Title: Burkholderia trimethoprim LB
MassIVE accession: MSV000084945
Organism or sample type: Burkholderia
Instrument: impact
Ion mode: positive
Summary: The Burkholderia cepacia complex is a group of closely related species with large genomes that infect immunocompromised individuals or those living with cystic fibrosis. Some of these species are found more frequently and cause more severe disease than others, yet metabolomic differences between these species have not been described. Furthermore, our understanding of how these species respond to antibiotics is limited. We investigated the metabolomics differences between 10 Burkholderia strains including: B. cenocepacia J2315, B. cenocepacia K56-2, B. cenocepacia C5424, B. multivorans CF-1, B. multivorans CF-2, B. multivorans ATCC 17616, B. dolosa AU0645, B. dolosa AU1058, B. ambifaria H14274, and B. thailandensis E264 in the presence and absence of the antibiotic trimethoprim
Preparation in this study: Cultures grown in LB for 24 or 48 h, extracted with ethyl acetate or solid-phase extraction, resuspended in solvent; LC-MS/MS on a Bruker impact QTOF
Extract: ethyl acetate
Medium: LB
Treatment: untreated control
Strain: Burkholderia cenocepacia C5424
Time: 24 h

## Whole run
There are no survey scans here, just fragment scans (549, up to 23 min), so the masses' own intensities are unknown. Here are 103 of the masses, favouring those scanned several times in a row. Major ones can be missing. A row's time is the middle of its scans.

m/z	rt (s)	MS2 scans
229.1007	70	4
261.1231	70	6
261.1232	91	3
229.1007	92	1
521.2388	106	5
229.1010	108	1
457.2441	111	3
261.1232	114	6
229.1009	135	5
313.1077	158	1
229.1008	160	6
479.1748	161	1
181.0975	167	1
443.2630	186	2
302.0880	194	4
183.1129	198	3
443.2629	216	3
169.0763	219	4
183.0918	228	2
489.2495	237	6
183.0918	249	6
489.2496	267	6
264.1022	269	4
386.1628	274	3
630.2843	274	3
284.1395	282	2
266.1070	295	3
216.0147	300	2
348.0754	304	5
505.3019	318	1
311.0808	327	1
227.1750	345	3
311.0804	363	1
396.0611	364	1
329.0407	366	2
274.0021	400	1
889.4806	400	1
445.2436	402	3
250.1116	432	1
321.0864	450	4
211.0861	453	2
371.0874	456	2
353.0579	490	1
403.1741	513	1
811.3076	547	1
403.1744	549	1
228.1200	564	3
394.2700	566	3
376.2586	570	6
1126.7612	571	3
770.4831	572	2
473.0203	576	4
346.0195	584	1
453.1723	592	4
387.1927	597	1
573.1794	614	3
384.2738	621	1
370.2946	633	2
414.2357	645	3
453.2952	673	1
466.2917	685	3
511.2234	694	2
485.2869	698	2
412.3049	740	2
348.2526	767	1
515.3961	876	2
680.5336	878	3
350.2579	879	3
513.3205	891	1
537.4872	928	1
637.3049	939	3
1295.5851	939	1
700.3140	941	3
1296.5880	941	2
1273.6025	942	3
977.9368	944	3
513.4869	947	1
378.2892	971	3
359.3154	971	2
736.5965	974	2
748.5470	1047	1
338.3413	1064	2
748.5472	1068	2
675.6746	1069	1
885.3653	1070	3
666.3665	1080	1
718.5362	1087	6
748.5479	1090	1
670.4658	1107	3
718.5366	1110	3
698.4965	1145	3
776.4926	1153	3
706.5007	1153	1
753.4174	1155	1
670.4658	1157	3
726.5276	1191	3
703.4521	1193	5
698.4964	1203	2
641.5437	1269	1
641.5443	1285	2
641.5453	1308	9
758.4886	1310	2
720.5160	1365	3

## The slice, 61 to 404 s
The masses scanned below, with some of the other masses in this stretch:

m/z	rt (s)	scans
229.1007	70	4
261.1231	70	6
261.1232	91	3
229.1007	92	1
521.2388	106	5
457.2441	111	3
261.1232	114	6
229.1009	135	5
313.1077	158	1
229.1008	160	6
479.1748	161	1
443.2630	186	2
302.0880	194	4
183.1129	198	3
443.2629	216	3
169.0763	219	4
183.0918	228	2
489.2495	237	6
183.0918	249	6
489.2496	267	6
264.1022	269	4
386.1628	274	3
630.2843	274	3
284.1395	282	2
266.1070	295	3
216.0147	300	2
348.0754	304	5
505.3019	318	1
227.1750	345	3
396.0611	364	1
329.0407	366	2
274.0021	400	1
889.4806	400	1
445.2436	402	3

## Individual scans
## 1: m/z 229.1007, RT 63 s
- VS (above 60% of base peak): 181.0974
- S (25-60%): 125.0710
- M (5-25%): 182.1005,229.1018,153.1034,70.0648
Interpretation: Tentatively cyclo(methionylpropyl), CSCCC1NC(=O)C2CCCN2C1=O or a related isomer (C10H16N2O2S, [M+H]+). Confidence 0.60.
Peak formulas, by exact mass: 229.1018: C10H17N2O2S+ precursor; 181.0974: C9H13N2O2+ loss of CH4S; 125.0710: C6H9N2O+ loss of C4H8OS; 70.0648: C4H8N+ loss of C6H9NO2S

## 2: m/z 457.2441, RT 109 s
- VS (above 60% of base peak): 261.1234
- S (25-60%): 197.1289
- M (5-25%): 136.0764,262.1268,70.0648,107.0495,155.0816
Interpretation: Tentatively Mabetailiamide, CC(C)C1NC(=O)C2CCCN2C(=O)C(Cc2ccc(O)cc2)NC(=O)C2CCCN2C1=O or a related isomer (C24H32N4O5, [M+H]+). Confidence 0.60.
Peak formulas, by exact mass: 261.1234: C14H17N2O3+ loss of C10H16N2O2; 197.1289: C10H17N2O2+; 155.0816: C7H11N2O2+; 136.0764: C8H10NO+; 107.0495: C7H7O+; 70.0648: C4H8N+

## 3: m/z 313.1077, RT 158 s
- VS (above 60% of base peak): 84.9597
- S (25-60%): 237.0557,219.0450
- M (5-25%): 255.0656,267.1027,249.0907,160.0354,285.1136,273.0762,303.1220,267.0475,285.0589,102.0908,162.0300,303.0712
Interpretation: Ion formula probably C18H17O5+. Confidence 0.77.
Peak formulas, by exact mass: 285.1136: C17H17O4+ loss of CO; 273.0762: C15H13O5+ loss of C3H4; 267.1027: C17H15O3+ loss of CH2O2; 255.0656: C15H11O4+ loss of C3H6O; 249.0907: C17H13O2+ loss of CH2O2 + H2O; 237.0557: C15H9O3+ loss of C3H8O2

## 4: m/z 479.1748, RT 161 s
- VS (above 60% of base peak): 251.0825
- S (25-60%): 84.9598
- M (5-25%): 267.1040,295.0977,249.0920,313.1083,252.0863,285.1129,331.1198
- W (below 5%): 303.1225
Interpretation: Ion formula probably C20H32N4NaO4S2+. This scan alone may not settle the call. Confidence 0.77.
Peak formulas, by exact mass: 285.1129: C12H22NaO4S+ loss of C8H10N4S

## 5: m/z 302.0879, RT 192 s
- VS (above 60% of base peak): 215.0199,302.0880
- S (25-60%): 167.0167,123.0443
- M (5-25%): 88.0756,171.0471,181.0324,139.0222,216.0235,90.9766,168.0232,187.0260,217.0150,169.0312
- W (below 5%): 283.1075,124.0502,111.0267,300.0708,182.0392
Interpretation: Likely formula C13H19NO3S2 ([M+H]+, ion C13H20NO3S2+). Confidence 0.72.
Peak formulas, by exact mass: 302.0880: C13H20NO3S2+ precursor; 217.0150: C12H9S2+; 215.0199: C9H11O2S2+ loss of C4H9NO; 181.0324: C9H9O2S+ loss of C4H11NOS; 171.0471: C8H11O2S+ loss of C5H9NOS; 169.0312: C8H9O2S+ loss of C5H11NOS; 167.0167: C8H7O2S+ loss of C5H13NOS; 139.0222: C7H7OS+ loss of C6H13NO2S; 123.0443: C7H7O2+ loss of C6H13NOS2; 111.0267: C6H7S+ loss of C7H13NO3S; 88.0756: C4H10NO+

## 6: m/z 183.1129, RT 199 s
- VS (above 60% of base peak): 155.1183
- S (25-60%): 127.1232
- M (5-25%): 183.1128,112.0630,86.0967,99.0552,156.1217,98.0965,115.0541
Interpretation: Likely formula C9H14N2O2 ([M+H]+, ion C9H15N2O2+). Confidence 0.78.
Peak formulas, by exact mass: 183.1128: C9H15N2O2+ precursor; 155.1183: C8H15N2O+ loss of CO; 127.1232: C7H15N2+ loss of C2O2; 99.0552: C4H7N2O+ loss of C5H8O; 98.0965: C6H12N+ loss of C3H3NO2; 86.0967: C5H12N+ loss of C4H3NO2
Structure candidates for C9H14N2O2 [M+H]+, most likely first: 25% Cyclo(dehydroala-Leu), C=C1NC(=O)C(CC(C)C)NC1=O; 4% Brevibactin B, CC=C1NC(=O)C(C(C)C)NC1=O; 71% something else

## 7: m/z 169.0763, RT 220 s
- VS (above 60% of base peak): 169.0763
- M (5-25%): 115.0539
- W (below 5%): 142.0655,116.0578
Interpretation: Tentatively Norharman, c1ccc2c(c1)[nH]c1cnccc12 (C11H8N2, [M+H]+). Confidence 0.54. Likely class: Indoles and derivatives.
Peak formulas, by exact mass: 169.0763: C11H9N2+ precursor; 142.0655: C10H8N+ loss of HCN; 115.0539: C9H7+ loss of C2H2N2
Structure candidates for C11H8N2 [M+H]+, most likely first: 54% Norharman, c1ccc2c(c1)[nH]c1cnccc12; 4% 5-Carboline, c1ccc2c(c1)[nH]c1ccncc12; 42% something else

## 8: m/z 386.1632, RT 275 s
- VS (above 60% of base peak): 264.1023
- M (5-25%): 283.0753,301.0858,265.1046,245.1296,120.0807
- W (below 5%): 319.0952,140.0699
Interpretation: Formula candidates: C21H25ClN3O2+ 0.64. If right, neutral C21H24ClN3O2, [M+H]+. If C21H25ClN3O2+: fragments: 264.1023 C17H14NO2+, 140.0699 C7H10NO2+, 120.0807 C8H10N+.

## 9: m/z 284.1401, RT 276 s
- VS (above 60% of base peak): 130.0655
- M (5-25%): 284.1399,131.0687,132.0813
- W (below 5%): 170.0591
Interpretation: [M+H]+ of C16H17N3O2; probably cyclo(L-Trp-L-Pro), O=C1NC(Cc2c[nH]c3ccccc23)C(=O)N2CCCC12 or a near isomer. Confidence 0.79.
Peak formulas, by exact mass: 284.1399: C16H18N3O2+ precursor; 132.0813: C9H10N+ loss of C7H8N2O2; 130.0655: C9H8N+ loss of C7H10N2O2

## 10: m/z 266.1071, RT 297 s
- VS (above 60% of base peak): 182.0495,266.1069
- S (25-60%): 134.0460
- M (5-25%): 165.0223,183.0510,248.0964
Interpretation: Likely CSc1nc(NCC=C(C)CO)c2[nH]cnc2n1 (C11H15N5OS, [M+H]+). Confidence 0.73.
Peak formulas, by exact mass: 266.1069: C11H16N5OS+ precursor; 248.0964: C11H14N5S+ loss of H2O; 182.0495: C6H8N5S+ from *Nc1nc(SC)nc2nc[nH]c12; 165.0223: C6H5N4S+ from *c1nc(SC)nc2nc[nH]c12; 134.0460: C5H4N5+ loss of C6H12OS
Structure candidates for C11H15N5OS [M+H]+, most likely first: 73% CSc1nc(NCC=C(C)CO)c2[nH]cnc2n1; 27% something else

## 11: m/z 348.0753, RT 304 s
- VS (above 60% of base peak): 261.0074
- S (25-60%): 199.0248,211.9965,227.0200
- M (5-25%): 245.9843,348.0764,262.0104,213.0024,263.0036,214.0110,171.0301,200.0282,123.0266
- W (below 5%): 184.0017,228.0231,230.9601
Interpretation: Ion formula probably C14H22NO3S3+. Confidence 0.87.
Peak formulas, by exact mass: 348.0764: C14H22NO3S3+ precursor; 261.0074: C10H13O2S3+ loss of C4H9NO; 245.9843: C9H10O2S3+•; 230.9601: C8H7O2S3+ loss of C6H15NO; 227.0200: C10H11O2S2+ loss of C4H11NOS; 211.9965: C9H8O2S2+•; 199.0248: C9H11OS2+ loss of C5H11NO2S; 171.0301: C8H11S2+ loss of C6H11NO3S; 123.0266: C7H7S+

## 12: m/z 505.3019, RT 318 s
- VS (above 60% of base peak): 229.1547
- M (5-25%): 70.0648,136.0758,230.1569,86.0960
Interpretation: Tentatively CCC(C)C(NC(=O)C1CCCN1C(=O)C(NC(=O)C(N)Cc1ccc(O)cc1)C(C)CC)C(=O)O or a related isomer (C26H40N4O6, [M+H]+). Confidence 0.53.
Peak formulas, by exact mass: 229.1547: C11H21N2O3+; 136.0758: C8H10NO+; 86.0960: C5H12N+; 70.0648: C4H8N+

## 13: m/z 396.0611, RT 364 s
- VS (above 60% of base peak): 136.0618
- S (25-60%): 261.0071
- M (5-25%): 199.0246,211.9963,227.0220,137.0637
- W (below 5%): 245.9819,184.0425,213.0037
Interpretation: No confident match or formula.

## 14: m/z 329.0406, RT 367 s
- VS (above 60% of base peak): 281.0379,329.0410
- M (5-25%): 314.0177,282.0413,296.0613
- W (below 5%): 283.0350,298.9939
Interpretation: Ion formula probably C16H13N2O2S2+. Confidence 0.53.
Peak formulas, by exact mass: 329.0410: C16H13N2O2S2+ precursor; 314.0177: C15H10N2O2S2+•; 296.0613: C16H12N2O2S+•; 283.0350: C15H11N2S2+ loss of CH2O2; 281.0379: C15H9N2O2S+ loss of CH4S

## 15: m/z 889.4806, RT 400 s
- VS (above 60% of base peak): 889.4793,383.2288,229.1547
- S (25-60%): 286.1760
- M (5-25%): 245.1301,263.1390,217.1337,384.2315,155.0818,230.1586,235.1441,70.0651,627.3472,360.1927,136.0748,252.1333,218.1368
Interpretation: Tentatively CCC(C)C(NC(=O)C1CCCN1C(=O)CNC(=O)C1CCCN1C(=O)C(Cc1ccccc1)NC(=O)C1CCCN1C(=O)C(Cc1ccc(O)cc1)NC(=O)C(N)C(C)C)C(=O)O or a related isomer (C46H64N8O10, [M+H]+). Confidence 0.51.
Peak formulas, by exact mass: 889.4793: C46H65N8O10+ precursor; 263.1390: C14H19N2O3+; 235.1441: C13H19N2O2+; 229.1547: C11H21N2O3+; 217.1337: C13H17N2O+; 155.0818: C7H11N2O2+; 136.0748: C8H10NO+; 70.0651: C4H8N+
Structure candidates for C46H64N8O10 [M+H]+, most likely first: 38% CCC(C)C(NC(=O)C1CCCN1C(=O)CNC(=O)C1CCCN1C(=O)C(Cc1ccccc1)NC(=O)C1CCCN1C(=O)C(Cc1ccc(O)cc1)NC(=O)C(N)C(C)C)C(=O)O; 62% something else

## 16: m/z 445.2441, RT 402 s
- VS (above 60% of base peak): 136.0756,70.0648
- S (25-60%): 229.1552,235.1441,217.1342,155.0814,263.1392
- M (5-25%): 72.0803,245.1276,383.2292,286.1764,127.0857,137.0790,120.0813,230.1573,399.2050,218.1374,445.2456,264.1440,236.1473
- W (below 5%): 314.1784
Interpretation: By mass alone: 120.0813 C8H10N+, 72.0803 C4H10N+, 70.0648 C4H8N+. Commonly read as 70.0648 (proline immonium), though other structures fit. Formula candidates: C23H33N4O5+ 0.22.

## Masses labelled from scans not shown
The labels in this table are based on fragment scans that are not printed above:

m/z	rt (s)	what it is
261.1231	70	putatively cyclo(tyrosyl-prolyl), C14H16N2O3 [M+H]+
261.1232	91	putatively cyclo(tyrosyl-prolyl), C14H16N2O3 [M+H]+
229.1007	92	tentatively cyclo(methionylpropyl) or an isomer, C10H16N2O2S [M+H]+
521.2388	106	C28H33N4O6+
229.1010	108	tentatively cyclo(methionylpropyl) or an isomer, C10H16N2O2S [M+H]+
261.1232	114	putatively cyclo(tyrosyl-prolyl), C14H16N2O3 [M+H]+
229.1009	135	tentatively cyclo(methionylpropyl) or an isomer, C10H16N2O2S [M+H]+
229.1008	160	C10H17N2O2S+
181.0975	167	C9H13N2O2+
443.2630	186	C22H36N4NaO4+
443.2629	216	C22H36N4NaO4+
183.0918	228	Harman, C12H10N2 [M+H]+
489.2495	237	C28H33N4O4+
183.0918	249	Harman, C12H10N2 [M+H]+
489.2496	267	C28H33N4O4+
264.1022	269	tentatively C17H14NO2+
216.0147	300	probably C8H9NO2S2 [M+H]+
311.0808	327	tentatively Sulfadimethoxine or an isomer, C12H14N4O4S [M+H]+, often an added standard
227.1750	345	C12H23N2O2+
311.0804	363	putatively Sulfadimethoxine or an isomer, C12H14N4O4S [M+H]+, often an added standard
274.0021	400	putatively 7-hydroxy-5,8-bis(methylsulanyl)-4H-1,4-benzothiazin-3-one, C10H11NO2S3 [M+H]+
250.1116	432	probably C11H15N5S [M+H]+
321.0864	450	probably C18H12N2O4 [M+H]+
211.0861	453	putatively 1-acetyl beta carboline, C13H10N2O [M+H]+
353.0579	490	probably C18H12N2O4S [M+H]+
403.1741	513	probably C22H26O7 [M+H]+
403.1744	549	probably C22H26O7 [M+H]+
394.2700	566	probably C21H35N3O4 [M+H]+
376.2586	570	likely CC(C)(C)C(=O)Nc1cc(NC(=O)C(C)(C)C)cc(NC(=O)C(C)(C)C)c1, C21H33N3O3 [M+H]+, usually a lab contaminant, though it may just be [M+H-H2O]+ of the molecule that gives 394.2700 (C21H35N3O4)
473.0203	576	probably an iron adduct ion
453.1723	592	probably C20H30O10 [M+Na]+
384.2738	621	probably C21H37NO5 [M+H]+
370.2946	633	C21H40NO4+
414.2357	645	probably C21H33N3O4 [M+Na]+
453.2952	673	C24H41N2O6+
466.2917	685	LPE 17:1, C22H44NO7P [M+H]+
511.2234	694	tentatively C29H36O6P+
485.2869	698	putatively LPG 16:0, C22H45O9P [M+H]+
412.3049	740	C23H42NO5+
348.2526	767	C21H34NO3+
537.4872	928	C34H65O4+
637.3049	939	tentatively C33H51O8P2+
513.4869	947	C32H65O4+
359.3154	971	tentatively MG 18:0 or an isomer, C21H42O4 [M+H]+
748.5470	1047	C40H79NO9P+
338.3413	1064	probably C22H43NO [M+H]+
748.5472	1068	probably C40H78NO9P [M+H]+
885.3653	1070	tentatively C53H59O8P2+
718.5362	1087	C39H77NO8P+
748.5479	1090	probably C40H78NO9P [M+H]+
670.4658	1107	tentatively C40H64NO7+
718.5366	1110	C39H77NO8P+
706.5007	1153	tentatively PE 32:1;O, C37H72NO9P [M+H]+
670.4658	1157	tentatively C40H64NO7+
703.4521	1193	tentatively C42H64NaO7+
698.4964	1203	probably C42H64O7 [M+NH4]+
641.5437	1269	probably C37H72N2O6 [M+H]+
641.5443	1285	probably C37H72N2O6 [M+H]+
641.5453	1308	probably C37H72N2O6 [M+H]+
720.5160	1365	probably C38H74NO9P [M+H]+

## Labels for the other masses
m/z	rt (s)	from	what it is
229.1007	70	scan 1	tentatively cyclo(methionylpropyl) or an isomer, C10H16N2O2S [M+H]+
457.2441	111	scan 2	tentatively Mabetailiamide or an isomer, C24H32N4O5 [M+H]+
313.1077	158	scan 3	tentatively C18H17O5+
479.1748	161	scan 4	tentatively C20H32N4NaO4S2+
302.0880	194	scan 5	probably C13H19NO3S2 [M+H]+
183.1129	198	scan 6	probably C9H14N2O2 [M+H]+
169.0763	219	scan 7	tentatively Norharman, C11H8N2 [M+H]+
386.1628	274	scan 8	no label
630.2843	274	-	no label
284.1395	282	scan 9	likely cyclo(L-Trp-L-Pro) or an isomer, C16H17N3O2 [M+H]+
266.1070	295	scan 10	likely CSc1nc(NCC=C(C)CO)c2[nH]cnc2n1, C11H15N5OS [M+H]+
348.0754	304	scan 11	tentatively C14H22NO3S3+
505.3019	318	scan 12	tentatively CCC(C)C(NC(=O)C1CCCN1C(=O)C(NC(=O)C(N)Cc1ccc(O)cc1)C(C)CC)C(=O)O or an isomer, C26H40N4O6 [M+H]+
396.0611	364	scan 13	no label
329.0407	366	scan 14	tentatively C16H13N2O2S2+
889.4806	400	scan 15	tentatively CCC(C)C(NC(=O)C1CCCN1C(=O)CNC(=O)C1CCCN1C(=O)C(Cc1ccccc1)NC(=O)C1CCCN1C(=O)C(Cc1ccc(O)cc1)NC(=O)C(N)C(C)C)C(=O)O or an isomer, C46H64N8O10 [M+H]+
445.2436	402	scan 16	no label
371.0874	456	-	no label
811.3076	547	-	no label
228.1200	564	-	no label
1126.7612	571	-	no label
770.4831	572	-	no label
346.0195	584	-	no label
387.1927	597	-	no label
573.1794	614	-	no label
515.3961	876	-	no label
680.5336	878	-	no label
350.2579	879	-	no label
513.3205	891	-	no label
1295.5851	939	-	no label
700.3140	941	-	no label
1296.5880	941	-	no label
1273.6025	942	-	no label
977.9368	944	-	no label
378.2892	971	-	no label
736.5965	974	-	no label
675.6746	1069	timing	probably [2M+H]+ of the molecule that gives 338.3413 (C22H43NO)
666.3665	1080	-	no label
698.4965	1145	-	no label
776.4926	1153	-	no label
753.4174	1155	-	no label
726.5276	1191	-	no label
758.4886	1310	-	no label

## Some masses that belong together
- At 1064 s, 2 masses probably come from one molecule, C22H43NO: 338.3413 [M+H]+ and 675.6746 [2M+H]+.